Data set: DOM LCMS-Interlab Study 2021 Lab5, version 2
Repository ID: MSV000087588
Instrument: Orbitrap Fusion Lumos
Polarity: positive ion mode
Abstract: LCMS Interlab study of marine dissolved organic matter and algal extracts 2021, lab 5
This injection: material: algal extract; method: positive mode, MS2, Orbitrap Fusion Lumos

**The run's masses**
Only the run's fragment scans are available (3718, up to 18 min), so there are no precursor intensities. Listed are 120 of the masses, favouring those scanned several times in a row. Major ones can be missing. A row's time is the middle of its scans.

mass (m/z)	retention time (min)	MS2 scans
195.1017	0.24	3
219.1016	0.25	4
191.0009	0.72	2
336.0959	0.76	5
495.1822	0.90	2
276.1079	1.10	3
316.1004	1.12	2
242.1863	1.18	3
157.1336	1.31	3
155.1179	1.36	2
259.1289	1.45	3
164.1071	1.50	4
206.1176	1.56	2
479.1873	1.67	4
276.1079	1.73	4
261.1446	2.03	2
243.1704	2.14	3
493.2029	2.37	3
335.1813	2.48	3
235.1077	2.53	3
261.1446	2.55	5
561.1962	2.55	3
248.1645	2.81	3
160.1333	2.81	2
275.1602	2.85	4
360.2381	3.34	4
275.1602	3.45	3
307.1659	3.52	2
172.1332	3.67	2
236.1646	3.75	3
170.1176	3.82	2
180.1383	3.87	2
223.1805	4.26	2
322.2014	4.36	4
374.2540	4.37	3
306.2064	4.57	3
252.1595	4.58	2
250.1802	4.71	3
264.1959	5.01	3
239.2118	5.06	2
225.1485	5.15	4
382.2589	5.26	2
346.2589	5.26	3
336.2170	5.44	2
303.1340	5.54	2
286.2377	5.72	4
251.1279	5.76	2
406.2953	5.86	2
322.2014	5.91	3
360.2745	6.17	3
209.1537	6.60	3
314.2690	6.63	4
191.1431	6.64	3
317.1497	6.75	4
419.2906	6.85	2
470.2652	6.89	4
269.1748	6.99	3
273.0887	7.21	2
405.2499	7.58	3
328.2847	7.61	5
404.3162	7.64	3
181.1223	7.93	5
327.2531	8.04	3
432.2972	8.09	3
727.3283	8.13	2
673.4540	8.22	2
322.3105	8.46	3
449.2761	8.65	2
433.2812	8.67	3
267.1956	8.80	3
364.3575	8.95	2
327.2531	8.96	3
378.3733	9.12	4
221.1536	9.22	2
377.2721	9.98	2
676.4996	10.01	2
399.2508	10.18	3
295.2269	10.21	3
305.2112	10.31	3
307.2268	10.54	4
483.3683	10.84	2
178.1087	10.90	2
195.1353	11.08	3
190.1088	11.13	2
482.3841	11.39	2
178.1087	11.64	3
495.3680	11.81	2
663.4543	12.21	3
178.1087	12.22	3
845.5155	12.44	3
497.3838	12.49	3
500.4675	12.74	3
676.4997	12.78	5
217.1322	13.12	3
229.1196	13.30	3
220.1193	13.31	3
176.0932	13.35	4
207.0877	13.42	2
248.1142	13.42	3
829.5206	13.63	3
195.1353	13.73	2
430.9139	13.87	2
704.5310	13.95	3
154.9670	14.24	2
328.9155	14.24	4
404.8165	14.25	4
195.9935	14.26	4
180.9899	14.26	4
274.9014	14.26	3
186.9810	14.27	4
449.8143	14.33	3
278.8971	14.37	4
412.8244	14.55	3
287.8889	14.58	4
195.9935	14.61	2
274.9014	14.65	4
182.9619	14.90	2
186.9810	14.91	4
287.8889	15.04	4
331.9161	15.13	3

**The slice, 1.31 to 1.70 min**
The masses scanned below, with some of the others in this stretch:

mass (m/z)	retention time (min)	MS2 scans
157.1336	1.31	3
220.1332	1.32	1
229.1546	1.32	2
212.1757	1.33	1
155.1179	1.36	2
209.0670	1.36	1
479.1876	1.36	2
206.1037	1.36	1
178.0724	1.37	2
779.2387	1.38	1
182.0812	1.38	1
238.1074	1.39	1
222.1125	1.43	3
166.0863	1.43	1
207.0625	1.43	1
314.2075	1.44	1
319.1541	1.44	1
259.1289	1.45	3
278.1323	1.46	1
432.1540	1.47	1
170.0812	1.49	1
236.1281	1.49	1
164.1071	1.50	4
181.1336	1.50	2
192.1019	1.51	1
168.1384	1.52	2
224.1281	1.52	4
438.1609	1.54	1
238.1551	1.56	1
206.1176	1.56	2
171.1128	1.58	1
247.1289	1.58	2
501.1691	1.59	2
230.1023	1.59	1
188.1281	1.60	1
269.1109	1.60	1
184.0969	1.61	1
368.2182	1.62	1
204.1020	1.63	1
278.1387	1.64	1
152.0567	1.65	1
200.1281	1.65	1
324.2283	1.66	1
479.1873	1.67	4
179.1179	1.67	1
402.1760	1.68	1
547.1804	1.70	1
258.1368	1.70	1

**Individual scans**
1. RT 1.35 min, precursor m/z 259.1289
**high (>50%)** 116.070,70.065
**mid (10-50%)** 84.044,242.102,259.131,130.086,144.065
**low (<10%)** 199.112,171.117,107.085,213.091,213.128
Ion C11H19N2O5+, likely [M+H]+ of C11H18N2O5; structure open. Confidence 0.97. Class: Carboxylic acids and derivatives.
Fragment ions:
  m/z 70.065 C4H8N+ (C7H11NO5 lost)
  m/z 84.044 C4H6NO+ (C7H13NO4 lost)
  m/z 107.085 C8H11+ (C3H8N2O5 lost)
  m/z 116.070 C5H10NO2+ (C6H9NO3 lost)
  m/z 130.086 C6H12NO2+ (C5H7NO3 lost)
  m/z 144.065 C6H10NO3+ (C5H9NO2 lost)
  m/z 242.102 C11H16NO5+ (NH3 lost)
  m/z 259.131 C11H19N2O5+ (precursor)

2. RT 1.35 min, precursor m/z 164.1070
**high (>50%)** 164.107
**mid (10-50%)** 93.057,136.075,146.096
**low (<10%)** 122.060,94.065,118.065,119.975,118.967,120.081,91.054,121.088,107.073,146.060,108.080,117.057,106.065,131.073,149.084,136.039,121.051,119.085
Ion C10H14NO+, likely [M+H]+ of C10H13NO; structure open. Confidence 0.78.
Fragment ions:
  m/z 91.054 C7H7+ (C3H7NO lost)
  m/z 93.057 C6H7N+•
  m/z 94.065 C6H8N+ (C4H6O lost)
  m/z 106.065 C7H8N+ (C3H6O lost)
  m/z 107.073 C7H9N+•
  m/z 108.080 C7H10N+ (C3H4O lost)
  m/z 117.057 C8H7N+•
  m/z 118.065 C8H8N+ (C2H6O lost)
  m/z 119.085 C9H11+ (CH3NO lost)
  m/z 120.081 C8H10N+ (C2H4O lost)
  m/z 121.088 C8H11N+•
  m/z 122.060 C7H8NO+ (C3H6 lost)
  m/z 131.073 C9H9N+•
  m/z 136.075 C8H10NO+ (C2H4 lost)
  m/z 146.096 C10H12N+ (H2O lost)
  m/z 149.084 C9H11NO+•
  m/z 164.107 C10H14NO+ (precursor)

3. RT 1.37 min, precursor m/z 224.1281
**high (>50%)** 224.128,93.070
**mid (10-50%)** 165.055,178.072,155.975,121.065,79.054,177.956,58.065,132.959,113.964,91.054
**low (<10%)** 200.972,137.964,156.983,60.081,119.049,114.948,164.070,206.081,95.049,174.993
The ion is C12H18NO3+. Confidence 1.00.
Fragment ions:
  m/z 58.065 C3H8N+ (C9H10O3 lost)
  m/z 60.081 C3H10N+ (C9H8O3 lost)
  m/z 79.054 C6H7+ (C6H11NO3 lost)
  m/z 91.054 C7H7+ (C5H11NO3 lost)
  m/z 93.070 C7H9+ (C5H9NO3 lost)
  m/z 95.049 C6H7O+ (C6H11NO2 lost)
  m/z 119.049 C8H7O+ (C4H11NO2 lost)
  m/z 121.065 C8H9O+ (C4H9NO2 lost)
  m/z 164.070 C9H10NO2+ (C3H8O lost)
  m/z 165.055 C9H9O3+ (C3H9N lost)
  m/z 224.128 C12H18NO3+ (precursor)

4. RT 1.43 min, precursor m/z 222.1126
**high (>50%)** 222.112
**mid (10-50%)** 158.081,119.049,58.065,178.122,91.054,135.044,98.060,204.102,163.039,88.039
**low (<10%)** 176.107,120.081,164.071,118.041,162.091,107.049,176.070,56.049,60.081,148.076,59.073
The ion is C12H16NO3+. Confidence 1.00.
Fragment ions:
  m/z 56.049 C3H6N+ (C9H10O3 lost)
  m/z 58.065 C3H8N+ (C9H8O3 lost)
  m/z 60.081 C3H10N+ (C9H6O3 lost)
  m/z 88.039 C3H6NO2+ (C9H10O lost)
  m/z 91.054 C7H7+ (C5H9NO3 lost)
  m/z 98.060 C5H8NO+ (C7H8O2 lost)
  m/z 107.049 C7H7O+ (C5H9NO2 lost)
  m/z 118.041 C8H6O+•
  m/z 119.049 C8H7O+ (C4H9NO2 lost)
  m/z 120.081 C8H10N+ (C4H6O3 lost)
  m/z 135.044 C8H7O2+ (C4H9NO lost)
  m/z 148.076 C9H10NO+ (C3H6O2 lost)
  m/z 158.081 C7H12NO3+ (C5H4 lost)
  m/z 162.091 C10H12NO+ (C2H4O2 lost)
  m/z 163.039 C9H7O3+ (C3H9N lost)
  m/z 164.071 C9H10NO2+ (C3H6O lost)
  m/z 176.070 C10H10NO2+ (C2H6O lost)
  m/z 176.107 C11H14NO+ (CH2O2 lost)
  m/z 178.122 C11H16NO+ (CO2 lost)
  m/z 204.102 C12H14NO2+ (H2O lost)
  m/z 222.112 C12H16NO3+ (precursor)

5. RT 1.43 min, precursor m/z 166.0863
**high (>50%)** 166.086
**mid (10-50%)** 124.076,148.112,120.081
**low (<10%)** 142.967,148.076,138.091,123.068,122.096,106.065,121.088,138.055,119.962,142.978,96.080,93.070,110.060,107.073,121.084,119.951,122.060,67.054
The ion is C9H12NO2+. Confidence 0.94.
Chance of each structure for C9H11NO2 [M+H]+:
  0.19 O=C1CCC2=C(CCCC2=O)N1
  0.81 none of these
Fragment ions:
  m/z 67.054 C5H7+ (C4H5NO2 lost)
  m/z 93.070 C7H9+ (C2H3NO2 lost)
  m/z 96.080 C6H10N+ (C3H2O2 lost)
  m/z 106.065 C7H8N+ (C2H4O2 lost)
  m/z 107.073 C7H9N+•
  m/z 110.060 C6H8NO+ (C3H4O lost)
  m/z 120.081 C8H10N+ (CH2O2 lost)
  m/z 121.088 C8H11N+•
  m/z 122.060 C7H8NO+ (C2H4O lost)
  m/z 122.096 C8H12N+ (CO2 lost)
  m/z 123.068 C7H9NO+•
  m/z 124.076 C7H10NO+ (C2H2O lost)
  m/z 138.055 C7H8NO2+ (C2H4 lost)
  m/z 138.091 C8H12NO+ (CO lost)
  m/z 148.076 C9H10NO+ (H2O lost)
  m/z 166.086 C9H12NO2+ (precursor)

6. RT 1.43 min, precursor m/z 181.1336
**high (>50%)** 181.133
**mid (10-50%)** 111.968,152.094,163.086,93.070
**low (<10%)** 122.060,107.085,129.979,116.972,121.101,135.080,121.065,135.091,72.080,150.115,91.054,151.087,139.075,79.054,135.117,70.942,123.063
Ion C10H17N2O+, likely [M+H]+ of C10H16N2O; structure open. Confidence 0.77.
Fragment ions:
  m/z 72.080 C4H10N+ (C6H7NO lost)
  m/z 79.054 C6H7+ (C4H10N2O lost)
  m/z 91.054 C7H7+ (C3H10N2O lost)
  m/z 93.070 C7H9+ (C3H8N2O lost)
  m/z 107.085 C8H11+ (C2H6N2O lost)
  m/z 121.065 C8H9O+ (C2H8N2 lost)
  m/z 121.101 C9H13+ (CH4N2O lost)
  m/z 122.060 C7H8NO+ (C3H9N lost)
  m/z 135.080 C9H11O+ (CH6N2 lost)
  m/z 135.091 C8H11N2+ (C2H6O lost)
  m/z 150.115 C9H14N2+•
  m/z 151.087 C8H11N2O+ (C2H6 lost)
  m/z 152.094 C8H12N2O+•
  m/z 181.133 C10H17N2O+ (precursor)

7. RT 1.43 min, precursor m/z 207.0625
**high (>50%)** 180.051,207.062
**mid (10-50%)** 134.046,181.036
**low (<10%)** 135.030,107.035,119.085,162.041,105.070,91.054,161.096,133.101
Ion C7H7N6O2+, likely [M+H]+ of C7H6N6O2; structure open. Confidence 0.98. Class: Pteridines and derivatives.
Chance of each structure for C7H6N6O2 [M+H]+:
  0.08 2-amino-4-oxo-3H-pteridine-7-carboxamide, NC(=O)c1cnc2c(=O)[nH]c(N)nc2n1
  0.08 NC(=O)c1cnc2[nH]c(N)nc(=O)c2n1 (in silico)
  0.84 none of these
Fragment ions:
  m/z 107.035 C4H3N4+ (C3H4N2O2 lost)
  m/z 134.046 C5H4N5+ (C2H3NO2 lost)
  m/z 135.030 C5H3N4O+ (C2H4N2O lost)
  m/z 162.041 C6H4N5O+ (CH3NO lost)
  m/z 180.051 C6H6N5O2+ (HCN lost)
  m/z 207.062 C7H7N6O2+ (precursor)

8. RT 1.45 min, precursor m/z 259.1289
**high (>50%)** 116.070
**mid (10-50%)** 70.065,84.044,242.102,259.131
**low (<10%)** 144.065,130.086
Ion C11H19N2O5+, likely [M+H]+ of C11H18N2O5; structure open. Confidence 0.98. Class: Carboxylic acids and derivatives.
Fragment ions:
  m/z 70.065 C4H8N+ (C7H11NO5 lost)
  m/z 84.044 C4H6NO+ (C7H13NO4 lost)
  m/z 116.070 C5H10NO2+ (C6H9NO3 lost)
  m/z 130.086 C6H12NO2+ (C5H7NO3 lost)
  m/z 144.065 C6H10NO3+ (C5H9NO2 lost)
  m/z 242.102 C11H16NO5+ (NH3 lost)
  m/z 259.131 C11H19N2O5+ (precursor)

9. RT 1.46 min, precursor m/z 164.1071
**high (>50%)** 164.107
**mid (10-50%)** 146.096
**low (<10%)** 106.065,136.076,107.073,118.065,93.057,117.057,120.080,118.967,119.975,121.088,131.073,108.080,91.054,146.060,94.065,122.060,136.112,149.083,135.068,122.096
The ion is C10H14NO+. Confidence 0.99.
Fragment ions:
  m/z 91.054 C7H7+ (C3H7NO lost)
  m/z 93.057 C6H7N+•
  m/z 94.065 C6H8N+ (C4H6O lost)
  m/z 106.065 C7H8N+ (C3H6O lost)
  m/z 107.073 C7H9N+•
  m/z 108.080 C7H10N+ (C3H4O lost)
  m/z 117.057 C8H7N+•
  m/z 118.065 C8H8N+ (C2H6O lost)
  m/z 120.080 C8H10N+ (C2H4O lost)
  m/z 122.060 C7H8NO+ (C3H6 lost)
  m/z 122.096 C8H12N+ (C2H2O lost)
  m/z 136.076 C8H10NO+ (C2H4 lost)
  m/z 136.112 C9H14N+ (CO lost)
  m/z 146.096 C10H12N+ (H2O lost)
  m/z 164.107 C10H14NO+ (precursor)

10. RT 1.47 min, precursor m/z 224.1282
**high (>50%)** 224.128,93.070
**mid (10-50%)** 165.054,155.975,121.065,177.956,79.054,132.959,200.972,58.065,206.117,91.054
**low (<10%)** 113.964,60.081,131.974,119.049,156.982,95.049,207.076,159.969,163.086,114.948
The ion is C12H18NO3+. Confidence 1.00.
Fragment ions:
  m/z 58.065 C3H8N+ (C9H10O3 lost)
  m/z 60.081 C3H10N+ (C9H8O3 lost)
  m/z 79.054 C6H7+ (C6H11NO3 lost)
  m/z 91.054 C7H7+ (C5H11NO3 lost)
  m/z 93.070 C7H9+ (C5H9NO3 lost)
  m/z 95.049 C6H7O+ (C6H11NO2 lost)
  m/z 119.049 C8H7O+ (C4H11NO2 lost)
  m/z 121.065 C8H9O+ (C4H9NO2 lost)
  m/z 165.054 C9H9O3+ (C3H9N lost)
  m/z 206.117 C12H16NO2+ (H2O lost)
  m/z 224.128 C12H18NO3+ (precursor)

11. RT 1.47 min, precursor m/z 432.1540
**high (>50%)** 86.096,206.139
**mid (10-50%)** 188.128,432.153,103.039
By mass alone: 103.039 C4H7O3+, 86.096 C5H12N+. Possible markers: 86.096 (leucine or isoleucine immonium). No confident formula. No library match.

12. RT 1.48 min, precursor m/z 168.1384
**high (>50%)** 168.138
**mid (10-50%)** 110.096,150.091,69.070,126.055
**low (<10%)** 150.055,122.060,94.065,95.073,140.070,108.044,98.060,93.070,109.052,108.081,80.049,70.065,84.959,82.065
Ion C10H18NO+, likely [M+H]+ of C10H17NO; structure open. Confidence 0.77.
Fragment ions:
  m/z 69.070 C5H9+ (C5H9NO lost)
  m/z 70.065 C4H8N+ (C6H10O lost)
  m/z 80.049 C5H6N+ (C5H12O lost)
  m/z 82.065 C5H8N+ (C5H10O lost)
  m/z 93.070 C7H9+ (C3H9NO lost)
  m/z 94.065 C6H8N+ (C4H10O lost)
  m/z 98.060 C5H8NO+ (C5H10 lost)
  m/z 108.081 C7H10N+ (C3H8O lost)
  m/z 110.096 C7H12N+ (C3H6O lost)
  m/z 168.138 C10H18NO+ (precursor)

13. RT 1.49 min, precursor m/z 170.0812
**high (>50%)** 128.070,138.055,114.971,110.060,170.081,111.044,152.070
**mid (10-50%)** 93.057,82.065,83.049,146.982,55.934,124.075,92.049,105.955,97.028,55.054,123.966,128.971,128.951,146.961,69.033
Ion formula probably C8H12NO3+. Confidence 0.76.
Fragment ions:
  m/z 55.054 C4H7+ (C4H5NO3 lost)
  m/z 69.033 C4H5O+ (C4H7NO2 lost)
  m/z 82.065 C5H8N+ (C3H4O3 lost)
  m/z 83.049 C5H7O+ (C3H5NO2 lost)
  m/z 92.049 C6H6N+ (C2H6O3 lost)
  m/z 93.057 C6H7N+•
  m/z 97.028 C5H5O2+ (C3H7NO lost)
  m/z 110.060 C6H8NO+ (C2H4O2 lost)
  m/z 111.044 C6H7O2+ (C2H5NO lost)
  m/z 124.075 C7H10NO+ (CH2O2 lost)
  m/z 128.070 C6H10NO2+ (C2H2O lost)
  m/z 138.055 C7H8NO2+ (CH4O lost)
  m/z 152.070 C8H10NO2+ (H2O lost)
  m/z 170.081 C8H12NO3+ (precursor)

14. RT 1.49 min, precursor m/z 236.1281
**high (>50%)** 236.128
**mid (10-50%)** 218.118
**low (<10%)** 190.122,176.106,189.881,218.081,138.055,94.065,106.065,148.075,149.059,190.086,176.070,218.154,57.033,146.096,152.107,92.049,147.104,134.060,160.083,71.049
Ion C13H18NO3+, likely [M+H]+ of C13H17NO3; structure open. Confidence 0.84.
Fragment ions:
  m/z 57.033 C3H5O+ (C10H13NO2 lost)
  m/z 71.049 C4H7O+ (C9H11NO2 lost)
  m/z 92.049 C6H6N+ (C7H12O3 lost)
  m/z 94.065 C6H8N+ (C7H10O3 lost)
  m/z 106.065 C7H8N+ (C6H10O3 lost)
  m/z 134.060 C8H8NO+ (C5H10O2 lost)
  m/z 138.055 C7H8NO2+ (C6H10O lost)
  m/z 146.096 C10H12N+ (C3H6O3 lost)
  m/z 147.104 C10H13N+•
  m/z 148.075 C9H10NO+ (C4H8O2 lost)
  m/z 149.059 C9H9O2+ (C4H9NO lost)
  m/z 152.107 C9H14NO+ (C4H4O2 lost)
  m/z 176.070 C10H10NO2+ (C3H8O lost)
  m/z 176.106 C11H14NO+ (C2H4O2 lost)
  m/z 190.086 C11H12NO2+ (C2H6O lost)
  m/z 190.122 C12H16NO+ (CH2O2 lost)
  m/z 218.118 C13H16NO2+ (H2O lost)
  m/z 236.128 C13H18NO3+ (precursor)

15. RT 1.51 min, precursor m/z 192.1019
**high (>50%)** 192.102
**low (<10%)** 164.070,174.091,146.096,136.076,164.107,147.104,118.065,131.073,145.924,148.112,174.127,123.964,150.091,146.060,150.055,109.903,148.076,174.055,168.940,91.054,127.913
The ion is C11H14NO2+. Confidence 0.92.
Fragment ions:
  m/z 91.054 C7H7+ (C4H7NO2 lost)
  m/z 118.065 C8H8N+ (C3H6O2 lost)
  m/z 131.073 C9H9N+•
  m/z 136.076 C8H10NO+ (C3H4O lost)
  m/z 146.060 C9H8NO+ (C2H6O lost)
  m/z 146.096 C10H12N+ (CH2O2 lost)
  m/z 147.104 C10H13N+•
  m/z 148.076 C9H10NO+ (C2H4O lost)
  m/z 148.112 C10H14N+ (CO2 lost)
  m/z 150.055 C8H8NO2+ (C3H6 lost)
  m/z 150.091 C9H12NO+ (C2H2O lost)
  m/z 164.070 C9H10NO2+ (C2H4 lost)
  m/z 164.107 C10H14NO+ (CO lost)
  m/z 174.091 C11H12NO+ (H2O lost)
  m/z 192.102 C11H14NO2+ (precursor)

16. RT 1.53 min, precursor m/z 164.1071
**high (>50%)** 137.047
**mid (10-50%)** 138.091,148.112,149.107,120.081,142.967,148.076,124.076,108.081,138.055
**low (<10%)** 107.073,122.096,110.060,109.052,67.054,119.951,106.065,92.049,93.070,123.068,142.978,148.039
Ion formula probably C10H14NO+. Much of the strong signal is not assigned to this ion.

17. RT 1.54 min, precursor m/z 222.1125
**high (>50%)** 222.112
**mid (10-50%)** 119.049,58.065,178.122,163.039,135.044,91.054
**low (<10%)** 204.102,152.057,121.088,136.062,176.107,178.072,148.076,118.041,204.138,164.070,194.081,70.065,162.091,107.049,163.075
The ion is C12H16NO3+. Confidence 0.96.
Fragment ions:
  m/z 58.065 C3H8N+ (C9H8O3 lost)
  m/z 70.065 C4H8N+ (C8H8O3 lost)
  m/z 91.054 C7H7+ (C5H9NO3 lost)
  m/z 107.049 C7H7O+ (C5H9NO2 lost)
  m/z 118.041 C8H6O+•
  m/z 119.049 C8H7O+ (C4H9NO2 lost)
  m/z 121.088 C8H11N+•
  m/z 135.044 C8H7O2+ (C4H9NO lost)
  m/z 148.076 C9H10NO+ (C3H6O2 lost)
  m/z 162.091 C10H12NO+ (C2H4O2 lost)
  m/z 163.039 C9H7O3+ (C3H9N lost)
  m/z 163.075 C10H11O2+ (C2H5NO lost)
  m/z 164.070 C9H10NO2+ (C3H6O lost)
  m/z 176.107 C11H14NO+ (CH2O2 lost)
  m/z 178.122 C11H16NO+ (CO2 lost)
  m/z 194.081 C10H12NO3+ (C2H4 lost)
  m/z 204.102 C12H14NO2+ (H2O lost)
  m/z 222.112 C12H16NO3+ (precursor)

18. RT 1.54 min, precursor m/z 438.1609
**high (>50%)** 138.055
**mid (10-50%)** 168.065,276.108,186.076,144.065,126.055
The ion is C17H28NO12+. Confidence 1.00.
Fragment ions:
  m/z 126.055 C6H8NO2+
  m/z 138.055 C7H8NO2+
  m/z 144.065 C6H10NO3+
  m/z 168.065 C8H10NO3+
  m/z 186.076 C8H12NO4+
  m/z 276.108 C11H18NO7+ (C6H10O5 lost)

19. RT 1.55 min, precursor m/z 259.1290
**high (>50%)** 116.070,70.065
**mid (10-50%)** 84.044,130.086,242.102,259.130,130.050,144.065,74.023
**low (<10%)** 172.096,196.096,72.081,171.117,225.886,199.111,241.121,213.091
Ion C11H19N2O5+, likely [M+H]+ of C11H18N2O5; structure open. Confidence 0.96.
Fragment ions:
  m/z 70.065 C4H8N+ (C7H11NO5 lost)
  m/z 72.081 C4H10N+ (C7H9NO5 lost)
  m/z 74.023 C2H4NO2+ (C9H15NO3 lost)
  m/z 84.044 C4H6NO+ (C7H13NO4 lost)
  m/z 116.070 C5H10NO2+ (C6H9NO3 lost)
  m/z 130.050 C5H8NO3+ (C6H11NO2 lost)
  m/z 130.086 C6H12NO2+ (C5H7NO3 lost)
  m/z 144.065 C6H10NO3+ (C5H9NO2 lost)
  m/z 172.096 C8H14NO3+ (C3H5NO2 lost)
  m/z 196.096 C10H14NO3+ (CH5NO2 lost)
  m/z 242.102 C11H16NO5+ (NH3 lost)
  m/z 259.130 C11H19N2O5+ (precursor)

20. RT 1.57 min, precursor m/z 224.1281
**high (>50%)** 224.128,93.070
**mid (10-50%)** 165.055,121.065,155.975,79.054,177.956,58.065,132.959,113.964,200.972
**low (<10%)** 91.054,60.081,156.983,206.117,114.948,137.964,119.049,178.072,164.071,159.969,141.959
The ion is C12H18NO3+. Confidence 1.00.
Fragment ions:
  m/z 58.065 C3H8N+ (C9H10O3 lost)
  m/z 60.081 C3H10N+ (C9H8O3 lost)
  m/z 79.054 C6H7+ (C6H11NO3 lost)
  m/z 91.054 C7H7+ (C5H11NO3 lost)
  m/z 93.070 C7H9+ (C5H9NO3 lost)
  m/z 119.049 C8H7O+ (C4H11NO2 lost)
  m/z 121.065 C8H9O+ (C4H9NO2 lost)
  m/z 164.071 C9H10NO2+ (C3H8O lost)
  m/z 165.055 C9H9O3+ (C3H9N lost)
  m/z 206.117 C12H16NO2+ (H2O lost)
  m/z 224.128 C12H18NO3+ (precursor)

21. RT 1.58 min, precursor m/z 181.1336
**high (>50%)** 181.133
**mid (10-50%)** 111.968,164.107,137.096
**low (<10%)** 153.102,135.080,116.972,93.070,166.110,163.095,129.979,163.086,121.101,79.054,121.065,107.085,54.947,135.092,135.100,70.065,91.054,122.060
Ion C10H17N2O+, likely [M+H]+ of C10H16N2O; structure open. Confidence 0.76.
Fragment ions:
  m/z 70.065 C4H8N+ (C6H9NO lost)
  m/z 79.054 C6H7+ (C4H10N2O lost)
  m/z 91.054 C7H7+ (C3H10N2O lost)
  m/z 93.070 C7H9+ (C3H8N2O lost)
  m/z 107.085 C8H11+ (C2H6N2O lost)
  m/z 121.065 C8H9O+ (C2H8N2 lost)
  m/z 121.101 C9H13+ (CH4N2O lost)
  m/z 122.060 C7H8NO+ (C3H9N lost)
  m/z 135.080 C9H11O+ (CH6N2 lost)
  m/z 135.092 C8H11N2+ (C2H6O lost)
  m/z 137.096 C9H13O+ (CH4N2 lost)
  m/z 153.102 C8H13N2O+ (C2H4 lost)
  m/z 164.107 C10H14NO+ (NH3 lost)
  m/z 166.110 C9H14N2O+•
  m/z 181.133 C10H17N2O+ (precursor)

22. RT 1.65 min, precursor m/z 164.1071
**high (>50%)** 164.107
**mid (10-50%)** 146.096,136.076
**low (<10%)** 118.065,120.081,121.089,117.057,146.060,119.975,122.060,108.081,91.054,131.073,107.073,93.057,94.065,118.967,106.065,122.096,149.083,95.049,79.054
Ion C10H14NO+, likely [M+H]+ of C10H13NO; structure open. Confidence 0.78.
Fragment ions:
  m/z 79.054 C6H7+ (C4H7NO lost)
  m/z 91.054 C7H7+ (C3H7NO lost)
  m/z 94.065 C6H8N+ (C4H6O lost)
  m/z 95.049 C6H7O+ (C4H7N lost)
  m/z 106.065 C7H8N+ (C3H6O lost)
  m/z 107.073 C7H9N+•
  m/z 108.081 C7H10N+ (C3H4O lost)
  m/z 117.057 C8H7N+•
  m/z 118.065 C8H8N+ (C2H6O lost)
  m/z 120.081 C8H10N+ (C2H4O lost)
  m/z 121.089 C8H11N+•
  m/z 122.060 C7H8NO+ (C3H6 lost)
  m/z 122.096 C8H12N+ (C2H2O lost)
  m/z 131.073 C9H9N+•
  m/z 136.076 C8H10NO+ (C2H4 lost)
  m/z 146.096 C10H12N+ (H2O lost)
  m/z 164.107 C10H14NO+ (precursor)

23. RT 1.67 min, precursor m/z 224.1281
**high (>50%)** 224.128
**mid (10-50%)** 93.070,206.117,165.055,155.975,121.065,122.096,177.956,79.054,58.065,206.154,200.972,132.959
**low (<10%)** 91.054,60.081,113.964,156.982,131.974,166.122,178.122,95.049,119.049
The ion is C12H18NO3+. Confidence 0.99.
Fragment ions:
  m/z 58.065 C3H8N+ (C9H10O3 lost)
  m/z 60.081 C3H10N+ (C9H8O3 lost)
  m/z 79.054 C6H7+ (C6H11NO3 lost)
  m/z 91.054 C7H7+ (C5H11NO3 lost)
  m/z 93.070 C7H9+ (C5H9NO3 lost)
  m/z 95.049 C6H7O+ (C6H11NO2 lost)
  m/z 119.049 C8H7O+ (C4H11NO2 lost)
  m/z 121.065 C8H9O+ (C4H9NO2 lost)
  m/z 122.096 C8H12N+ (C4H6O3 lost)
  m/z 165.055 C9H9O3+ (C3H9N lost)
  m/z 166.122 C10H16NO+ (C2H2O2 lost)
  m/z 178.122 C11H16NO+ (CH2O2 lost)
  m/z 206.117 C12H16NO2+ (H2O lost)
  m/z 224.128 C12H18NO3+ (precursor)

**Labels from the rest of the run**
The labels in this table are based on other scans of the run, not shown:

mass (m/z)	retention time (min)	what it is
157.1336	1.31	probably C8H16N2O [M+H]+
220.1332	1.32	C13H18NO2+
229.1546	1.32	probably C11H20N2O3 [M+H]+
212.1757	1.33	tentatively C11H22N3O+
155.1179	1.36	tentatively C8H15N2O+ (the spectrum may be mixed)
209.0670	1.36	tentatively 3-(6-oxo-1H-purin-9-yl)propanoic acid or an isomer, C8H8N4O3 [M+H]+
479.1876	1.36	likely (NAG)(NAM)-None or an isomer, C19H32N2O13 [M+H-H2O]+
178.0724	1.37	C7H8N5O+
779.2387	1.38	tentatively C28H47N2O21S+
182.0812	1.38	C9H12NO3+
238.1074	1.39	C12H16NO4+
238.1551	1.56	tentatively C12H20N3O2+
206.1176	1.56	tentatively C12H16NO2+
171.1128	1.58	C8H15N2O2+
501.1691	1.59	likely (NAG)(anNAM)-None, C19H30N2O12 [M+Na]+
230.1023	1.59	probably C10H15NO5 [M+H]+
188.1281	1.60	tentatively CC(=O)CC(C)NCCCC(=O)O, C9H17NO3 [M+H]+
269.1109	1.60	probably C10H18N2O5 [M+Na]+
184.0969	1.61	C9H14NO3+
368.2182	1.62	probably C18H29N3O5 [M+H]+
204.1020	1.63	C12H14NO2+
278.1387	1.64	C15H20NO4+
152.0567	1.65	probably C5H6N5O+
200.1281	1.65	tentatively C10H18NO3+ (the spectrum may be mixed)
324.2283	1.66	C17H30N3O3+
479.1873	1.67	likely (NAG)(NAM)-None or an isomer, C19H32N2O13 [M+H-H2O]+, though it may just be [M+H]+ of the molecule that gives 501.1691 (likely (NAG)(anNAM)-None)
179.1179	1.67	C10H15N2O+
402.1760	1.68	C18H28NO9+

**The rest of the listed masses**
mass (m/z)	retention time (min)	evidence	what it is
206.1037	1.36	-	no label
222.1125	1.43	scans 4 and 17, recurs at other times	C12H16NO3+ (perhaps background, or a peak's tail)
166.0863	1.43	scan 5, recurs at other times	C9H12NO2+ (perhaps background, or a peak's tail)
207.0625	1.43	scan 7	probably C7H6N6O2 [M+H]+
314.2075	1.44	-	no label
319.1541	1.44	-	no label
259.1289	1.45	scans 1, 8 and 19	probably C11H18N2O5 [M+H]+
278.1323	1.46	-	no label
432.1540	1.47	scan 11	no label
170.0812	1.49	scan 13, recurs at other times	tentatively C8H12NO3+ (perhaps background, or a peak's tail)
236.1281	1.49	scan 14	probably C13H17NO3 [M+H]+
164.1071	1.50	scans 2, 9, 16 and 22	probably C10H13NO [M+H]+
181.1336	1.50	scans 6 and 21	probably C10H16N2O [M+H]+
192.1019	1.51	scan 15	C11H14NO2+
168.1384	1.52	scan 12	probably C10H17NO [M+H]+
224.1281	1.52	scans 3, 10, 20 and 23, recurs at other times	C12H18NO3+ (perhaps background, or a peak's tail)
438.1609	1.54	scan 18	C17H28NO12+
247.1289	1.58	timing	probably [M+NH4]+ of the molecule that gives 230.1023 (C10H15NO5)
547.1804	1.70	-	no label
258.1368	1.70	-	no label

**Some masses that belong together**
- At 1.59 min, 2 masses probably come from one molecule, C10H15NO5: 230.1023 [M+H]+ and 247.1289 [M+NH4]+.